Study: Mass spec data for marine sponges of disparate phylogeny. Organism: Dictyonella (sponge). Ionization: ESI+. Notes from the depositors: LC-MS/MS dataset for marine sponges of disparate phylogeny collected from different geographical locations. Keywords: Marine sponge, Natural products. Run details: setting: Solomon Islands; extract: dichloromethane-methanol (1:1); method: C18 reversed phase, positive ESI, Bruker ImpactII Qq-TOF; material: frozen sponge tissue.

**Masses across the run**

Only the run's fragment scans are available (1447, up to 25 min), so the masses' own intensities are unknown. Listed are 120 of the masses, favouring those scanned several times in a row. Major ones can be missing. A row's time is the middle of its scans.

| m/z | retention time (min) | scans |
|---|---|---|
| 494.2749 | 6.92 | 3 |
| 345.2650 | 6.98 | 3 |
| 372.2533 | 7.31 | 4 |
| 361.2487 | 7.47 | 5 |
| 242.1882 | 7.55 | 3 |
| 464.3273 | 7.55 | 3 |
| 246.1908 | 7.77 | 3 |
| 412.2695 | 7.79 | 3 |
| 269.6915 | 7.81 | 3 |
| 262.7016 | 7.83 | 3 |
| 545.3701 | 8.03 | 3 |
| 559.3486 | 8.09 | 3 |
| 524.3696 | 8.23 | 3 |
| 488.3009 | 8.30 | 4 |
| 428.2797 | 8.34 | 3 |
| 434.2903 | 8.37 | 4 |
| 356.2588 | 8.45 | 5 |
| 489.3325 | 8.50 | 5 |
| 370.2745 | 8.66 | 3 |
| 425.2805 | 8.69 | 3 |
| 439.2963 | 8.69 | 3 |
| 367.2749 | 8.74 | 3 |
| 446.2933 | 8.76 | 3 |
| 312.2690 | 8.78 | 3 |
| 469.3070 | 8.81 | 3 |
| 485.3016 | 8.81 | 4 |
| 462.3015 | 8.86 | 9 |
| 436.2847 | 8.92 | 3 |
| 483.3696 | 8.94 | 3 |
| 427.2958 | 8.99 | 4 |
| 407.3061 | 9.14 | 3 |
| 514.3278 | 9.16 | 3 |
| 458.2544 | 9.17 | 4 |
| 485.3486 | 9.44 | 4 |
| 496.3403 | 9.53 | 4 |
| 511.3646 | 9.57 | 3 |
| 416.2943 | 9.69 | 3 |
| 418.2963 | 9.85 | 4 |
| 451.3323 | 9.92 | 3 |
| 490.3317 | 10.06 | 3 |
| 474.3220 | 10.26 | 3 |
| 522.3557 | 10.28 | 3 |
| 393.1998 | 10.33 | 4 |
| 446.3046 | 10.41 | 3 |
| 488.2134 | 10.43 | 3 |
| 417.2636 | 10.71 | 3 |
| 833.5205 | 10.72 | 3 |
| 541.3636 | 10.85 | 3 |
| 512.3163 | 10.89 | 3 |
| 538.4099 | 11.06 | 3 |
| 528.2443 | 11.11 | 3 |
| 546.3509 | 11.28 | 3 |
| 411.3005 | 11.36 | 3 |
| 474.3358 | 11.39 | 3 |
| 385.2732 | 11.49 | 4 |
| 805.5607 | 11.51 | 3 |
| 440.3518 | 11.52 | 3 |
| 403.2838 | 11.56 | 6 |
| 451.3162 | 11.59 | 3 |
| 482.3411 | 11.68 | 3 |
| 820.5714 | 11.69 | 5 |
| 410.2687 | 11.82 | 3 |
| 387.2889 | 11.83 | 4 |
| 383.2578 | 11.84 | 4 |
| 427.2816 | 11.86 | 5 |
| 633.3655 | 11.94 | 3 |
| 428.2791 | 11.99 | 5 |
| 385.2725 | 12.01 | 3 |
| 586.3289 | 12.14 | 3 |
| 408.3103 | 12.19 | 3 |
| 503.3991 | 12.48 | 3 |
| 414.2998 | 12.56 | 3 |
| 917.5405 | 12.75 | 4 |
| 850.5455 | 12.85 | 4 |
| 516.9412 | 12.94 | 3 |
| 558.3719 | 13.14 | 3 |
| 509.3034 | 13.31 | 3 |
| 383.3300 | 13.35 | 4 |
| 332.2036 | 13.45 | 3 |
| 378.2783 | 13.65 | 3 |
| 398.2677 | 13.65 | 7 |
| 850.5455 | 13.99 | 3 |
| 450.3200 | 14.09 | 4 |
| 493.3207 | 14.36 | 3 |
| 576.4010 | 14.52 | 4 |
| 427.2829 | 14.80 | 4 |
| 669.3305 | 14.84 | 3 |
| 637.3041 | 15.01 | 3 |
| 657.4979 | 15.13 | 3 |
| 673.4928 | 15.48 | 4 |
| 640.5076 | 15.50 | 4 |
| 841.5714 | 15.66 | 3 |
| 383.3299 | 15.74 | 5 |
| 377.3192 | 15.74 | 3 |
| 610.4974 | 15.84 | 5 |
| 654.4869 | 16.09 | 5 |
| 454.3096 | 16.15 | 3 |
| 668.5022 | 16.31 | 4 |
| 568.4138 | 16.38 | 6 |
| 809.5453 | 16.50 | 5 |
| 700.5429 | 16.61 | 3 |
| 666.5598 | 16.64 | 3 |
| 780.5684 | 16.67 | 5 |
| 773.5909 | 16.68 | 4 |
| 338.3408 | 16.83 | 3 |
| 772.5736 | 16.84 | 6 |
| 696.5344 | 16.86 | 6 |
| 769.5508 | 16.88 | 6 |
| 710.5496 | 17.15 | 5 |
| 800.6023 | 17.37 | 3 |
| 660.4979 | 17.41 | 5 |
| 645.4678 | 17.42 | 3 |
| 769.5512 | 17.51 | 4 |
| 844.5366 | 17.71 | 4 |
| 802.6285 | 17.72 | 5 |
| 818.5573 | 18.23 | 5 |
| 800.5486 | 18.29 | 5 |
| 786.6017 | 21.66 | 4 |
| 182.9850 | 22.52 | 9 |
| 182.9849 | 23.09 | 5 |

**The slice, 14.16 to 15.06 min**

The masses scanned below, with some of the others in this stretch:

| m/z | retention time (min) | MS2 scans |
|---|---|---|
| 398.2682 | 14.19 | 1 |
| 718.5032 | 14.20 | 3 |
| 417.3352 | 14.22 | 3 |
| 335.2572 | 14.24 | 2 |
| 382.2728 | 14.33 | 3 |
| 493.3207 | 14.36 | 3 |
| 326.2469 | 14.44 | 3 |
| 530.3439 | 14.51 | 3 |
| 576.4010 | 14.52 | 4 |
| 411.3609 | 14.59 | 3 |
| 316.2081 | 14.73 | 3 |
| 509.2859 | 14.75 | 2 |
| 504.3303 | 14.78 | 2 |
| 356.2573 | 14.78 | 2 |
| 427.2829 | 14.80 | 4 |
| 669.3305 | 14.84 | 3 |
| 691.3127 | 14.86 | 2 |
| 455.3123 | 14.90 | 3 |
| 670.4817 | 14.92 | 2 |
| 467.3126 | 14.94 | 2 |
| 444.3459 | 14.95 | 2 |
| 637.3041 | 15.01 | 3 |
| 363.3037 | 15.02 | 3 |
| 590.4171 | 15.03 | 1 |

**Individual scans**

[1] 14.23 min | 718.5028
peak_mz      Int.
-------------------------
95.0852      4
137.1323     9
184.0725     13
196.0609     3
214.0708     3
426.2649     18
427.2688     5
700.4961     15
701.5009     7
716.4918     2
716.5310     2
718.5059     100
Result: Neutral losses: H2O to 700.4961. Ranked ion formulas (unconfirmed): C45H68NO6+, score 0.55. The first would be C45H67NO6 as [M+H]+. Assuming C45H68NO6+: assigned product ions: 700.4961 C45H66NO5+, 426.2649 C26H36NO4+, 214.0708 C9H12NO5+, 196.0609 C9H10NO4+, 95.0852 C7H11+. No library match.

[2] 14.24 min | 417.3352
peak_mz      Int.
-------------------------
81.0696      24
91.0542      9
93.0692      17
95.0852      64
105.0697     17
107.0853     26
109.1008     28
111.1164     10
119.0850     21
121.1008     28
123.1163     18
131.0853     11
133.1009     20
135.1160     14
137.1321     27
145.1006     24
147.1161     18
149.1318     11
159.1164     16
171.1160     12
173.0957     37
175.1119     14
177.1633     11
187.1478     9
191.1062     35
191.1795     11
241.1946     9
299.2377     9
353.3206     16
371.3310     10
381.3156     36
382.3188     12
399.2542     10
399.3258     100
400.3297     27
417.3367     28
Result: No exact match. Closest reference: Deoxycholic acid, CC(CCC(=O)O)C1CCC2C3CCC4CC(O)CCC4(C)C3CC(O)C12C ([M+H-H2O]+ 375.2894), shifted by +42.0470 (+C3H6). That gives C27H45O3+. The scaffold is a hypothesis.
Fragment ions: 81.0696 C6H9+; 91.0542 C7H7+; 93.0692 C7H9+; 95.0852 C7H11+; 105.0697 C8H9+; 107.0853 C8H11+; 109.1008 C8H13+; 111.1164 C8H15+; 119.0850 C9H11+; 121.1008 C9H13+; 123.1163 C9H15+; 131.0853 C10H11+; 133.1009 C10H13+; 135.1160 C10H15+; 145.1006 C11H13+; 147.1161 C11H15+; 149.1318 C11H17+; 159.1164 C12H15+; 171.1160 C13H15+; 177.1633 C13H21+; 187.1478 C14H19+; 191.1795 C14H23+; 353.3206 C26H41+ (CH2O2 + H2O lost); 381.3156 C27H41O+ (2 H2O lost); 399.3258 C27H43O2+ (H2O lost); 417.3367 precursor

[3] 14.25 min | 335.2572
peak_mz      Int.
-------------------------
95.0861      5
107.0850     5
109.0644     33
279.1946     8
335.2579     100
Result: Likely formula C21H34O3 ([M+H]+, ion C21H35O3+).
Fragment ions: 95.0861 C7H11+; 107.0850 C8H11+; 109.0644 C7H9O+; 279.1946 C17H27O3+ (C4H8 lost); 335.2579 precursor

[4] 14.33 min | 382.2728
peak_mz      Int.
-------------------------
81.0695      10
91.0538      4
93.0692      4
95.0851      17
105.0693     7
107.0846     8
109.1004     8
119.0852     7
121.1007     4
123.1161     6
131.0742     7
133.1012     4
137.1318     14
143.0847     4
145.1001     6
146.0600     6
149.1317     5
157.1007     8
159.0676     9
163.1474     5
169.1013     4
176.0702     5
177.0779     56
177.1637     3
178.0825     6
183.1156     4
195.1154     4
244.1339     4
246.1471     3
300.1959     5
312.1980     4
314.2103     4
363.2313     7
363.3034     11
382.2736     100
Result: Tentative composition C25H36NO2+.
Fragment ions: 81.0695 C6H9+; 91.0538 C7H7+; 93.0692 C7H9+; 95.0851 C7H11+; 105.0693 C8H9+; 107.0846 C8H11+; 109.1004 C8H13+; 119.0852 C9H11+; 121.1007 C9H13+; 123.1161 C9H15+; 133.1012 C10H13+; 143.0847 C11H11+; 145.1001 C11H13+; 146.0600 C9H8NO+; 149.1317 C11H17+; 157.1007 C12H13+; 163.1474 C12H19+; 169.1013 C13H13+; 176.0702 C10H10NO2+; 177.1637 C13H21+; 183.1156 C14H15+ (C11H21NO2 lost); 195.1154 C15H15+ (C10H21NO2 lost); 244.1339 C15H18NO2+ (C10H18 lost); 246.1471 C15H20NO2+ (C10H16 lost); 300.1959 C19H26NO2+ (C6H10 lost); 312.1980 C20H26NO2+ (C5H10 lost); 314.2103 C20H28NO2+ (C5H8 lost); 382.2736 precursor

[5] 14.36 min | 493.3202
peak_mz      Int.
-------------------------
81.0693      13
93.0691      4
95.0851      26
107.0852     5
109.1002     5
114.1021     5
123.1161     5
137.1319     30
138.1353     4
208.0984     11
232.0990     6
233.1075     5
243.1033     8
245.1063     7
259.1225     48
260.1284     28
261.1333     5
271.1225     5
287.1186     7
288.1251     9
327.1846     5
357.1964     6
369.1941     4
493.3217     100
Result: By mass alone: 107.0852 C8H11+, 95.0851 C7H11+. Formula: undetermined. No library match.

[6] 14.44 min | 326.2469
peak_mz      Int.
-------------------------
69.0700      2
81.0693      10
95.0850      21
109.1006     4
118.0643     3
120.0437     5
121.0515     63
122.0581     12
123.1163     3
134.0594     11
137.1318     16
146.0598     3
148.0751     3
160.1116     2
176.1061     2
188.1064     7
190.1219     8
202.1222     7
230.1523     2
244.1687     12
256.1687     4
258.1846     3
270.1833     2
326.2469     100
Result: Likely formula C22H31NO ([M+H]+, ion C22H32NO+).
Structure candidates for C22H31NO [M+H]+, most likely first: 18% 4-(3,7,11-trimethyldodeca-2,6,10-trienylamino)benzaldehyde, CC(C)=CCCC(C)=CCCC(C)=CCNc1ccc(C=O)cc1; 4% CC(C)=CCCC(C)=CCCC(C)=CCNc1cccc(C=O)c1; 78% something else
Fragment ions: 81.0693 C6H9+; 95.0850 C7H11+; 109.1006 C8H13+; 118.0643 C8H8N+; 120.0437 C7H6NO+; 123.1163 C9H15+; 134.0594 C8H8NO+ (C14H24 lost); 146.0598 C9H8NO+ (C13H24 lost); 148.0751 C9H10NO+ (C13H22 lost); 188.1064 C12H14NO+ (C10H18 lost); 190.1219 C12H16NO+ (C10H16 lost); 202.1222 C13H16NO+ (C9H16 lost); 244.1687 C16H22NO+ (C6H10 lost); 256.1687 C17H22NO+ (C5H10 lost); 258.1846 C17H24NO+ (C5H8 lost); 326.2469 precursor

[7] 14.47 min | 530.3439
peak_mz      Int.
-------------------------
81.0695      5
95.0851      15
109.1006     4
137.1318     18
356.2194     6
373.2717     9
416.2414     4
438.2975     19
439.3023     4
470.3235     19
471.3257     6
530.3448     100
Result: Likely formula C29H49NO6 ([M+Na]+, ion C29H49NNaO6+).
Fragment ions: 81.0695 C6H9+; 95.0851 C7H11+; 109.1006 C8H13+; 356.2194 C20H31NNaO3+ (C9H18O3 lost); 416.2414 C22H35NNaO5+ (C7H14O lost); 470.3235 C27H45NNaO4+ (C2H4O2 lost); 530.3448 precursor

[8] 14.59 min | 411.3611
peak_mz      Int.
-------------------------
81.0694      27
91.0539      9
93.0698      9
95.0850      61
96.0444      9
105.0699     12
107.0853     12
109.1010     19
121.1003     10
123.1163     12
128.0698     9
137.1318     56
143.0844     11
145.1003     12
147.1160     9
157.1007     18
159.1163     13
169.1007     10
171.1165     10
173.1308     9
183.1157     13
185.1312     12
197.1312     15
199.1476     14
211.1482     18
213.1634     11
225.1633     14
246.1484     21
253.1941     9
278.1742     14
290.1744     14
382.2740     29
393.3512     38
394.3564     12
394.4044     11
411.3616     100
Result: The ion is C29H47O+. Likely class: Steroids and steroid derivatives.
Fragment ions: 81.0694 C6H9+; 91.0539 C7H7+; 93.0698 C7H9+; 95.0850 C7H11+; 105.0699 C8H9+; 107.0853 C8H11+; 109.1010 C8H13+; 121.1003 C9H13+; 123.1163 C9H15+; 143.0844 C11H11+; 145.1003 C11H13+; 147.1160 C11H15+; 157.1007 C12H13+; 159.1163 C12H15+; 169.1007 C13H13+; 171.1165 C13H15+; 183.1157 C14H15+; 185.1312 C14H17+; 197.1312 C15H17+; 199.1476 C15H19+; 211.1482 C16H19+; 213.1634 C16H21+ (C13H26O lost); 225.1633 C17H21+ (C12H26O lost); 253.1941 C19H25+ (C10H22O lost); 393.3512 C29H45+ (H2O lost); 411.3616 precursor

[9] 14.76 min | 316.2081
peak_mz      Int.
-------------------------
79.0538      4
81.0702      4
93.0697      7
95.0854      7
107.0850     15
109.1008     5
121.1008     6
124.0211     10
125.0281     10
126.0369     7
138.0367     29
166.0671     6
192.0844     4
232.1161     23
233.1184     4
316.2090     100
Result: Tentative composition C20H30NS+.
Fragment ions: 79.0538 C6H7+; 81.0702 C6H9+; 93.0697 C7H9+; 95.0854 C7H11+; 107.0850 C8H11+; 109.1008 C8H13+; 121.1008 C9H13+ (C11H17NS lost); 124.0211 C6H6NS+ (C14H24 lost); 126.0369 C6H8NS+ (C14H22 lost); 138.0367 C7H8NS+ (C13H22 lost); 166.0671 C9H12NS+ (C11H18 lost); 192.0844 C11H14NS+ (C9H16 lost); 232.1161 C14H18NS+ (C6H12 lost); 316.2090 precursor

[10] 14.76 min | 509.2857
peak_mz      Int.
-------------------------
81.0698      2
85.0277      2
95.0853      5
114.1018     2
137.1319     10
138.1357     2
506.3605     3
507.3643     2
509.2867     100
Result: Tentative composition C29H42NaO6+. A better scan would help confirm this.
Fragment ions: 81.0698 C6H9+; 85.0277 C4H5O2+; 95.0853 C7H11+; 509.2867 precursor

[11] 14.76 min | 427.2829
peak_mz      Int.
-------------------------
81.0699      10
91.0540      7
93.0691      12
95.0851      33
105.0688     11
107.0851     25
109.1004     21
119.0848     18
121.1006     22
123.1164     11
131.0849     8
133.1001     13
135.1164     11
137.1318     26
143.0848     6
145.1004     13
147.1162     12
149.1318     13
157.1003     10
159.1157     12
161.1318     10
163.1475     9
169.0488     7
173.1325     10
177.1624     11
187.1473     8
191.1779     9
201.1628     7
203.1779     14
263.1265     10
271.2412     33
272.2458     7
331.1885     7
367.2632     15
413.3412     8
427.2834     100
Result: Neutral losses: C2H4O2 to 367.2632. Ranked ion formulas (unconfirmed): C27H39O4+, score 0.69. Assuming C27H39O4+: assigned product ions: 367.2632 C25H35O2+, 331.1885 C20H27O4+, 271.2412 C20H31+, 263.1265 C15H19O4+, 203.1779 C15H23+, 201.1628 C15H21+, 191.1779 C14H23+, 187.1473 C14H19+, 177.1624 C13H21+, 173.1325 C13H17+, 169.0488 C8H9O4+, 163.1475 C12H19+, 161.1318 C12H17+, 159.1157 C12H15+, 157.1003 C12H13+, 149.1318 C11H17+, 147.1162 C11H15+, 145.1004 C11H13+, 143.0848 C11H11+, 135.1164 C10H15+, 133.1001 C10H13+, 131.0849 C10H11+, 123.1164 C9H15+, 121.1006 C9H13+, 119.0848 C9H11+, 109.1004 C8H13+, 107.0851 C8H11+, 105.0688 C8H9+, 95.0851 C7H11+, 93.0691 C7H9+, 91.0540 C7H7+, 81.0699 C6H9+. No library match.

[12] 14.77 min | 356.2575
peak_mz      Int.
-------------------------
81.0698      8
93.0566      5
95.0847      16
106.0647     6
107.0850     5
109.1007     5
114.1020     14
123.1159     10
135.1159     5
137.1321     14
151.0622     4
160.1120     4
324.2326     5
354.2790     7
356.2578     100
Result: Likely formula C23H33NO2 ([M+H]+, ion C23H34NO2+).
Fragment ions: 81.0698 C6H9+; 95.0847 C7H11+; 106.0647 C7H8N+; 107.0850 C8H11+; 109.1007 C8H13+; 123.1159 C9H15+; 135.1159 C10H15+; 160.1120 C11H14N+ (C12H20O2 lost); 324.2326 C22H30NO+ (CH4O lost); 356.2578 precursor

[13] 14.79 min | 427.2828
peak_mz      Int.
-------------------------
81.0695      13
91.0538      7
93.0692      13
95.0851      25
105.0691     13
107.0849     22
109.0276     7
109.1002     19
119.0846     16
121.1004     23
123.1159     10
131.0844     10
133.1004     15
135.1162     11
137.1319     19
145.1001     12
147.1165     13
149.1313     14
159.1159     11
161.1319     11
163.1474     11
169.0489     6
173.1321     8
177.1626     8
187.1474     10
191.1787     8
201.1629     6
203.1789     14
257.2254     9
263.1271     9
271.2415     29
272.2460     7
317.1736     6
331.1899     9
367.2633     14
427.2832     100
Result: Neutral losses: C2H4O2 to 367.2633. Ranked ion formulas (unconfirmed): C27H39O4+, score 0.64. Assuming C27H39O4+: assigned ions: 367.2633 C25H35O2+, 331.1899 C20H27O4+, 317.1736 C19H25O4+, 271.2415 C20H31+, 263.1271 C15H19O4+, 257.2254 C19H29+, 203.1789 C15H23+, 201.1629 C15H21+, 191.1787 C14H23+, 187.1474 C14H19+, 177.1626 C13H21+, 173.1321 C13H17+, 169.0489 C8H9O4+, 163.1474 C12H19+, 161.1319 C12H17+, 159.1159 C12H15+, 149.1313 C11H17+, 147.1165 C11H15+, 145.1001 C11H13+, 135.1162 C10H15+, 133.1004 C10H13+, 131.0844 C10H11+, 123.1159 C9H15+, 121.1004 C9H13+, 119.0846 C9H11+, 109.1002 C8H13+, 109.0276 C6H5O2+, 107.0849 C8H11+, 105.0691 C8H9+, 95.0851 C7H11+, 93.0692 C7H9+, 91.0538 C7H7+, 81.0695 C6H9+. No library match.

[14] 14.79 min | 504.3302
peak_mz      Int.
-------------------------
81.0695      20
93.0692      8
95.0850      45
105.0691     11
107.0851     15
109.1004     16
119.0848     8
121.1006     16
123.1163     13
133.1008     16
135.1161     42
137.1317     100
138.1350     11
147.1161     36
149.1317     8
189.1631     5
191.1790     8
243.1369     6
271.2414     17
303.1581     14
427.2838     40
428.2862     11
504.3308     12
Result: Likely formula C29H42O6 ([M+NH4]+, ion C29H46NO6+).
Fragment ions: 81.0695 C6H9+; 93.0692 C7H9+; 95.0850 C7H11+; 105.0691 C8H9+; 107.0851 C8H11+; 109.1004 C8H13+; 119.0848 C9H11+; 121.1006 C9H13+; 123.1163 C9H15+; 133.1008 C10H13+; 135.1161 C10H15+; 147.1161 C11H15+; 149.1317 C11H17+; 189.1631 C14H21+; 191.1790 C14H23+; 243.1369 C16H19O2+; 271.2414 C20H31+; 303.1581 C18H23O4+; 427.2838 C27H39O4+ (C2H7NO2 lost); 504.3308 precursor

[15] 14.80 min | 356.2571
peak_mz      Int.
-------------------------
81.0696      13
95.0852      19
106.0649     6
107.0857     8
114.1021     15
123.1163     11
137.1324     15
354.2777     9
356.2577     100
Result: Likely formula C23H33NO2 ([M+H]+, ion C23H34NO2+).
Fragment ions: 81.0696 C6H9+; 95.0852 C7H11+; 106.0649 C7H8N+; 107.0857 C8H11+; 123.1163 C9H15+; 356.2577 precursor

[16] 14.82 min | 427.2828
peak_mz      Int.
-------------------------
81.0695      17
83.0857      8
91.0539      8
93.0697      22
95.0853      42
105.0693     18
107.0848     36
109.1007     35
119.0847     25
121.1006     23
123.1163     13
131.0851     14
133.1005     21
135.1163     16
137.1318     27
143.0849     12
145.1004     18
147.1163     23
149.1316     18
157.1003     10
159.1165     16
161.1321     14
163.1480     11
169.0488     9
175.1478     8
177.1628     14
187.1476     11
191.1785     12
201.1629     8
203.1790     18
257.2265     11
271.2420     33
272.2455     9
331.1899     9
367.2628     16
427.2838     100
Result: Neutral losses: C2H4O2 to 367.2628. Ranked ion formulas (unconfirmed): C27H39O4+, score 0.61. Assuming C27H39O4+: fragments: 367.2628 C25H35O2+, 331.1899 C20H27O4+, 271.2420 C20H31+, 257.2265 C19H29+, 203.1790 C15H23+, 201.1629 C15H21+, 191.1785 C14H23+, 187.1476 C14H19+, 177.1628 C13H21+, 175.1478 C13H19+, 169.0488 C8H9O4+, 163.1480 C12H19+, 161.1321 C12H17+, 159.1165 C12H15+, 157.1003 C12H13+, 149.1316 C11H17+, 147.1163 C11H15+, 145.1004 C11H13+, 143.0849 C11H11+, 135.1163 C10H15+, 133.1005 C10H13+, 131.0851 C10H11+, 123.1163 C9H15+, 121.1006 C9H13+, 119.0847 C9H11+, 109.1007 C8H13+, 107.0848 C8H11+, 105.0693 C8H9+, 95.0853 C7H11+, 93.0697 C7H9+, 91.0539 C7H7+, 83.0857 C6H11+, 81.0695 C6H9+. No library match.

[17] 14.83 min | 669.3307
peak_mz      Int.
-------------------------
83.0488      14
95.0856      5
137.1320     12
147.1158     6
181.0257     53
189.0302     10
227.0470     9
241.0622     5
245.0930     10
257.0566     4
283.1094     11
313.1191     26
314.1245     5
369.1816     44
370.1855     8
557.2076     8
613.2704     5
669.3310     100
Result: Tentative composition C34H55O9P2+.
Fragment ions: 83.0488 C5H7O+; 95.0856 C7H11+; 147.1158 C11H15+; 181.0257 C5H10O5P+; 189.0302 C7H10O4P+; 241.0622 C11H14O4P+; 245.0930 C11H18O4P+; 257.0566 C11H14O5P+; 313.1191 C15H22O5P+; 369.1816 C19H30O5P+; 557.2076 C26H39O9P2+ (C8H16 lost); 613.2704 C30H47O9P2+ (C4H8 lost); 669.3310 precursor

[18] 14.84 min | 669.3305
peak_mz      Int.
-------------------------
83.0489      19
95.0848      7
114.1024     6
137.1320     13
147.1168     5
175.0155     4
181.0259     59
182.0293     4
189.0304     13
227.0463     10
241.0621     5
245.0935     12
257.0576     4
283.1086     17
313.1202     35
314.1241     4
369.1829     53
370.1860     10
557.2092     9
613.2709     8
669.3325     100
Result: Tentative composition C34H55O9P2+.
Fragment ions: 83.0489 C5H7O+; 95.0848 C7H11+; 147.1168 C11H15+; 175.0155 C6H8O4P+; 181.0259 C5H10O5P+; 189.0304 C7H10O4P+; 227.0463 C10H12O4P+; 241.0621 C11H14O4P+; 245.0935 C11H18O4P+; 283.1086 C14H20O4P+; 369.1829 C19H30O5P+; 557.2092 C26H39O9P2+ (C8H16 lost); 613.2709 C30H47O9P2+ (C4H8 lost); 669.3325 precursor

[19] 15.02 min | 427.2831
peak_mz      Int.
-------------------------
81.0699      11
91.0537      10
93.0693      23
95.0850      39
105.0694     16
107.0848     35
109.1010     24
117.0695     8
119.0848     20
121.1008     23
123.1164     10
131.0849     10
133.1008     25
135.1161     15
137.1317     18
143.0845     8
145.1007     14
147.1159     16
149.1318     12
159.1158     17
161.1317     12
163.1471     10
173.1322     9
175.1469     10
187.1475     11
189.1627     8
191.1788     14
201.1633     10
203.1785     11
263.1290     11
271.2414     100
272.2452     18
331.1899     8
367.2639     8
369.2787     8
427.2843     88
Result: Tentative composition C27H39O4+. Another ion of the same compound would help confirm this.
Fragment ions: 81.0699 C6H9+; 91.0537 C7H7+; 93.0693 C7H9+; 95.0850 C7H11+; 105.0694 C8H9+; 107.0848 C8H11+; 109.1010 C8H13+; 117.0695 C9H9+; 119.0848 C9H11+; 121.1008 C9H13+; 123.1164 C9H15+; 131.0849 C10H11+; 133.1008 C10H13+; 135.1161 C10H15+; 143.0845 C11H11+; 145.1007 C11H13+; 147.1159 C11H15+; 149.1318 C11H17+; 159.1158 C12H15+; 161.1317 C12H17+; 163.1471 C12H19+; 173.1322 C13H17+; 175.1469 C13H19+; 187.1475 C14H19+; 189.1627 C14H21+; 191.1788 C14H23+; 201.1633 C15H21+; 203.1785 C15H23+; 263.1290 C15H19O4+ (C12H20 lost); 271.2414 C20H31+ (C7H8O4 lost); 331.1899 C20H27O4+ (C7H12 lost); 367.2639 C25H35O2+ (C2H4O2 lost); 369.2787 C25H37O2+ (C2H2O2 lost); 427.2843 precursor

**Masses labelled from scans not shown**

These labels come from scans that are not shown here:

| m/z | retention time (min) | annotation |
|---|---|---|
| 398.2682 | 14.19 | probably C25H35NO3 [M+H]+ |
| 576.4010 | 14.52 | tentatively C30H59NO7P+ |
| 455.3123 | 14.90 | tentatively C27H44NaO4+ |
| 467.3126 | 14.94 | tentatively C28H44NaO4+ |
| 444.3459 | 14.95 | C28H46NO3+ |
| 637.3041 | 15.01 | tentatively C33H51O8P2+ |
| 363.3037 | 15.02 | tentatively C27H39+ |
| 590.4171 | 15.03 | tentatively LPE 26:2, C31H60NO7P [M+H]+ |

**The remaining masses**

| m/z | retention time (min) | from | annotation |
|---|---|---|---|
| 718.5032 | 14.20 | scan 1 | unknown |
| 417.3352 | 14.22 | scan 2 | C27H45O3+ |
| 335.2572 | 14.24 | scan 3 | probably C21H34O3 [M+H]+ |
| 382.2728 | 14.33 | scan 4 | tentatively C25H36NO2+ |
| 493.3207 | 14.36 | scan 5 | unknown |
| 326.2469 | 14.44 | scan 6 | probably C22H31NO [M+H]+ |
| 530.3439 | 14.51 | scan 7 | probably C29H49NO6 [M+Na]+ |
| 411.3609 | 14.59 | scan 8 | C29H47O+ |
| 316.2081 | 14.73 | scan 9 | tentatively C20H30NS+ |
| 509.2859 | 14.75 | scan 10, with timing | probably [M+Na]+ of the molecule that gives 504.3303 (C29H42O6) |
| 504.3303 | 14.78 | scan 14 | probably C29H42O6 [M+NH4]+ |
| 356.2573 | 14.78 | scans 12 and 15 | probably C23H33NO2 [M+H]+ |
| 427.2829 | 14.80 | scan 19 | tentatively C27H39O4+ |
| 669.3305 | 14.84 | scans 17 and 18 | tentatively C34H55O9P2+ |
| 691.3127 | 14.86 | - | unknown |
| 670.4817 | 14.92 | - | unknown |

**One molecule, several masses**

- At 14.78 min, 2 masses probably come from one molecule, C29H42O6: 504.3303 [M+NH4]+ and 509.2859 [M+Na]+.